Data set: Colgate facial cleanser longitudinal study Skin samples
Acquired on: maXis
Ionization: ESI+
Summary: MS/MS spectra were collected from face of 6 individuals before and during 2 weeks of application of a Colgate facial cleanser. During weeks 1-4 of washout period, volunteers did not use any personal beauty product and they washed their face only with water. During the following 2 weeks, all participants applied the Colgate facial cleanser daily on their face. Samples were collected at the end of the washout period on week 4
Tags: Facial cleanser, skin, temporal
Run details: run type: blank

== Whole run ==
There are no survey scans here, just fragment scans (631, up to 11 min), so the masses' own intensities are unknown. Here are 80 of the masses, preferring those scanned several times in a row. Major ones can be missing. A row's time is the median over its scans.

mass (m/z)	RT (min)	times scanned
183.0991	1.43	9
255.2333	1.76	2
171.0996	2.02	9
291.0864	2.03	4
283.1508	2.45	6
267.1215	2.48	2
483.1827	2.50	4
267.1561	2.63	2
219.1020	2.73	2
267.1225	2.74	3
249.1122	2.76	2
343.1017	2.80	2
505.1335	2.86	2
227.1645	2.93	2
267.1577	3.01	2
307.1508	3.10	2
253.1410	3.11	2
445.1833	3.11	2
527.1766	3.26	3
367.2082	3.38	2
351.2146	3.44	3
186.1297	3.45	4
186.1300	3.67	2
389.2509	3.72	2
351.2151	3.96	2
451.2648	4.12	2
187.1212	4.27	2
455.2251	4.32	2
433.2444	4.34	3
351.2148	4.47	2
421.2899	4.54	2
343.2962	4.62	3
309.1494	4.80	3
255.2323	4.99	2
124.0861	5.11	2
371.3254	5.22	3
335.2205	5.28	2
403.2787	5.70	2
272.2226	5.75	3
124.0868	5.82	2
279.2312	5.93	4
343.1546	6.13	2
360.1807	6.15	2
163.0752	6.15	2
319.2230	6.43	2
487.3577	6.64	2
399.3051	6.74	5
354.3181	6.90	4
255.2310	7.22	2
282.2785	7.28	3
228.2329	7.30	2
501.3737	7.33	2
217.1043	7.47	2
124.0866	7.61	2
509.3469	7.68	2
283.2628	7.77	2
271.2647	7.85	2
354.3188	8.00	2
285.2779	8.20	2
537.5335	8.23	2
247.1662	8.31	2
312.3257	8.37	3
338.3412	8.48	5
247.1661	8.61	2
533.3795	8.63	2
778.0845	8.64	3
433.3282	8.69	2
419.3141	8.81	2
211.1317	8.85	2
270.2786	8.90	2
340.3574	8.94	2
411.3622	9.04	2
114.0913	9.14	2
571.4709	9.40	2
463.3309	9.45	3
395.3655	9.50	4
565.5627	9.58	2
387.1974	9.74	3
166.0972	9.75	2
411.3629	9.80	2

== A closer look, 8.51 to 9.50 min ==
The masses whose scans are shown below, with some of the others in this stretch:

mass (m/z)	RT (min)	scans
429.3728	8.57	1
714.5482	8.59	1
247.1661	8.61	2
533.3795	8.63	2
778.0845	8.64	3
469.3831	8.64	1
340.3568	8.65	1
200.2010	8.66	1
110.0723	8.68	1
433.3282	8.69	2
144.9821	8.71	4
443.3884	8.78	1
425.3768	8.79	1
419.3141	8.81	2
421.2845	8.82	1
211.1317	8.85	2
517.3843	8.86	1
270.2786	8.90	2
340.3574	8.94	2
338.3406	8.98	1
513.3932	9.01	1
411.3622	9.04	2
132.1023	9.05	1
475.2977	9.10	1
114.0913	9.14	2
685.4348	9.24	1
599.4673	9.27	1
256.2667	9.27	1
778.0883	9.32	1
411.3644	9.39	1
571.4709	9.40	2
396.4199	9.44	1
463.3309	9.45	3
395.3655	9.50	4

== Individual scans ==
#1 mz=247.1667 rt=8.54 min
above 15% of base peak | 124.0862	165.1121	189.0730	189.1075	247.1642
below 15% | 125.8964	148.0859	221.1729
Best ion formula, uncertain: C12H19N6+. Estimated probability 0.74.
Peaks:
  124.0862: C6H10N3+
  148.0859: C8H10N3+ loss of C4H9N3
  165.1121: C8H13N4+ loss of C4H6N2
  247.1642: precursor

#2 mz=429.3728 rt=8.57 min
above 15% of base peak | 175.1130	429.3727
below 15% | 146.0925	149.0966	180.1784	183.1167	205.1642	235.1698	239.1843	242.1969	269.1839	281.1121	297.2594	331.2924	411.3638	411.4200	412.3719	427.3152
Best ion formula, uncertain: C29H49O2+.

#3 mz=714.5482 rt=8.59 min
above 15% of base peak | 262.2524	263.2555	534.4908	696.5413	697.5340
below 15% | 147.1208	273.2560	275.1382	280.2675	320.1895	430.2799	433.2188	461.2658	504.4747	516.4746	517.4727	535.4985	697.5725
Likely the lipid HexCer 34:2;O3 (C40H75NO9, [M+H]+). Estimated probability 0.83.
Peaks:
  262.2524: C18H32N+
  273.2560: C20H33+
  430.2799: C22H40NO7+
  504.4747: C33H62NO2+
  516.4746: C34H62NO2+
  517.4727: C38H61+
  534.4908: C34H64NO3+
  696.5413: C40H74NO8+ loss of H2O

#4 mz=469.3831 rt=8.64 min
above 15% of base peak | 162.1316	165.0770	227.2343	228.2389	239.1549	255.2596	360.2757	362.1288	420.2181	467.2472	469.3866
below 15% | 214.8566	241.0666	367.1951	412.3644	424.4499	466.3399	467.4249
Best ion formula, uncertain: C26H54NaO5+. This ion alone may not settle the call. Some main peaks are unassigned, so the spectrum may be mixed.

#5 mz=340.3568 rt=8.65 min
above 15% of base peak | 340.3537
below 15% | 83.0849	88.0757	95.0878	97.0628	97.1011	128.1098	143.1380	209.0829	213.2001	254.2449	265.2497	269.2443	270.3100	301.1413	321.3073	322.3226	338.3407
Best ion formula, uncertain: C22H46NO+. A better scan would help confirm this.

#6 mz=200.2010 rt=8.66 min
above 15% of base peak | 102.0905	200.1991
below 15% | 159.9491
Likely formula C12H25NO ([M+H]+, ion C12H26NO+). A better scan would help confirm this. Estimated probability 0.80.
Ranked candidates for C12H25NO [M+H]+:
  26% Dodecanamide, CCCCCCCCCCCC(N)=O
  74% something else
Peaks:
  102.0905: C5H12NO+ loss of C7H14
  200.1991: precursor

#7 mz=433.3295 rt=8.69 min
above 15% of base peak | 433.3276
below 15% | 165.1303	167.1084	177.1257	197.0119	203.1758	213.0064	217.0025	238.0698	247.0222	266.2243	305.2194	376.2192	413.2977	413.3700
Best ion formula, uncertain: C27H45O4+. A better scan would help confirm this.

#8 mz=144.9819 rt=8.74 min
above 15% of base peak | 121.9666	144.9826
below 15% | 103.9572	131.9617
Reads as iron adduct ion (FeC3H7NO2+). Estimated probability 0.95.

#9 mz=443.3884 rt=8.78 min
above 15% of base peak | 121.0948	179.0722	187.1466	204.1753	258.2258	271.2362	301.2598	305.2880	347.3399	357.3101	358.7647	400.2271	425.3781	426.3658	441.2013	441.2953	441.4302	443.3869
Best ion formula, uncertain: C30H51O2+. Some main peaks are unassigned, so the spectrum may be mixed.

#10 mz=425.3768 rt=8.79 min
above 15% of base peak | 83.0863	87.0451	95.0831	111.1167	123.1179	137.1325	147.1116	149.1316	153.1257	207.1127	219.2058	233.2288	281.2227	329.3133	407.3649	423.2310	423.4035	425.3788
Best ion formula, uncertain: C30H49O+. Some main peaks are unassigned, so the spectrum may be mixed.

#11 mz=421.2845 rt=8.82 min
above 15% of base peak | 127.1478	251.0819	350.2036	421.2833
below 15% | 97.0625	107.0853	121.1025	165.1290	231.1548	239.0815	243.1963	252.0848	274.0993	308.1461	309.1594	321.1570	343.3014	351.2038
Likely formula C27H36N2O2 ([M+H]+, ion C27H37N2O2+). Estimated probability 0.74. Likely class: Anthracenes.
Ranked candidates for C27H36N2O2 [M+H]+:
  17% CCCCC(CC)CNc1ccc(NCCC(C)C)c2c1C(=O)c1ccccc1C2=O
  16% 1-(2-ethylhexylamino)-4-(pentylamino)anthracene-9,10-dione, CCCCCNc1ccc(NCC(CC)CCCC)c2c1C(=O)c1ccccc1C2=O
  67% something else
Peaks:
  107.0853: C8H11+
  127.1478: C9H19+
  239.0815: C14H11N2O2+
  251.0819: C15H11N2O2+
  309.1594: C19H21N2O2+
  321.1570: C20H21N2O2+
  351.2038: C22H27N2O2+ loss of C5H10
  421.2833: precursor

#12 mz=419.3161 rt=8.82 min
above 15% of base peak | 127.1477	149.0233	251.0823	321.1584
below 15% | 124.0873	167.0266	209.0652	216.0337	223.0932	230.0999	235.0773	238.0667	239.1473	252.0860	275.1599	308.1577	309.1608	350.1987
Best ion formula, uncertain: C26H43O4+. Some main peaks are unassigned, so the spectrum may be mixed.

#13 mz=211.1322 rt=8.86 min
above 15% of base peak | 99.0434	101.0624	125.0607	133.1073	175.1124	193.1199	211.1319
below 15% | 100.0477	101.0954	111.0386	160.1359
Ion formula C12H19O3+; adduct and structure open.

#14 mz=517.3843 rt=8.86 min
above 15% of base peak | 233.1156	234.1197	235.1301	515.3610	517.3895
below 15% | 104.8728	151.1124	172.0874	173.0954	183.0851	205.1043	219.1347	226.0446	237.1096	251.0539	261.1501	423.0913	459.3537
Likely formula C30H54O5 ([M+Na]+, ion C30H54NaO5+). Estimated probability 0.81.
Peaks:
  151.1124: C10H15O+
  173.0954: C12H13O+
  219.1347: C12H20NaO2+
  235.1301: C12H20NaO3+
  237.1096: C11H18NaO4+
  261.1501: C16H21O3+
  517.3895: precursor

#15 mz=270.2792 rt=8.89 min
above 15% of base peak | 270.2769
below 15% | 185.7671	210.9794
Best ion formula, uncertain: C17H36NO+. A better scan would help confirm this.

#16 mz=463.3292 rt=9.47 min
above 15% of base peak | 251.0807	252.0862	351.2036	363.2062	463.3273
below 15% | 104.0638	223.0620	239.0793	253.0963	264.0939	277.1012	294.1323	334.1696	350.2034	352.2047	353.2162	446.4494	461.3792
[M+H]+ of C30H42N2O2; a weak lead is 1,4-bis(octylamino)anthracene-9,10-dione, CCCCCCCCNc1ccc(NCCCCCCCC)c2c1C(=O)c1ccccc1C2=O or something close to it. Estimated probability 0.52. Likely class: Anthracenes.
Peaks:
  239.0793: C14H11N2O2+
  251.0807: C15H11N2O2+
  253.0963: C15H13N2O2+
  351.2036: C22H27N2O2+
  363.2062: C23H27N2O2+
  463.3273: precursor

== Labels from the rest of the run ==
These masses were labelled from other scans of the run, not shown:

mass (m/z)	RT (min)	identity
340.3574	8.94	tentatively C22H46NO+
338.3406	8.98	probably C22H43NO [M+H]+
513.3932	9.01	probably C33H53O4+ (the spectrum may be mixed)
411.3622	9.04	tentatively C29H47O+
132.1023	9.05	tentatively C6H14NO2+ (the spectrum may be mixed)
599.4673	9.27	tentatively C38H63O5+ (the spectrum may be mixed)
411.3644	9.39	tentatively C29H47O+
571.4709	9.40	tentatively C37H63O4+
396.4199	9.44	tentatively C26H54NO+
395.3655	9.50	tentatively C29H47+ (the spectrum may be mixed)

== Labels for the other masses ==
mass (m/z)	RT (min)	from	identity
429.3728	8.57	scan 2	tentatively C29H49O2+
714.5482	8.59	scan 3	likely HexCer 34:2;O3, C40H75NO9 [M+H]+
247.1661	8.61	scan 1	tentatively C12H19N6+
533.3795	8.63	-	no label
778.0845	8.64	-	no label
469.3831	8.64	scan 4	tentatively C26H54NaO5+ (the spectrum may be mixed)
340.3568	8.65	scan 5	tentatively C22H46NO+
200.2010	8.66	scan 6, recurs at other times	probably C12H25NO [M+H]+ (perhaps background, or a peak's tail)
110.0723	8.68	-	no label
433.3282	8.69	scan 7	tentatively C27H45O4+
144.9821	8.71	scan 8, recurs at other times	probably an iron adduct ion (perhaps background, or a peak's tail)
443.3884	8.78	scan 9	tentatively C30H51O2+ (the spectrum may be mixed)
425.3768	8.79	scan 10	tentatively C30H49O+ (the spectrum may be mixed)
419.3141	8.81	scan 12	tentatively C26H43O4+ (the spectrum may be mixed)
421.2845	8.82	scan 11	probably C27H36N2O2 [M+H]+
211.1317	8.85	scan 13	probably C12H19O3+
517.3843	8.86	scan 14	probably C30H54O5 [M+Na]+
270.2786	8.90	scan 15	tentatively C17H36NO+
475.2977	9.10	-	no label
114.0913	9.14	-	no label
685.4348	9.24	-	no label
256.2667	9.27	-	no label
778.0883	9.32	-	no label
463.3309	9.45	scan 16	tentatively 1,4-bis(octylamino)anthracene-9,10-dione or an isomer, C30H42N2O2 [M+H]+, usually a lab contaminant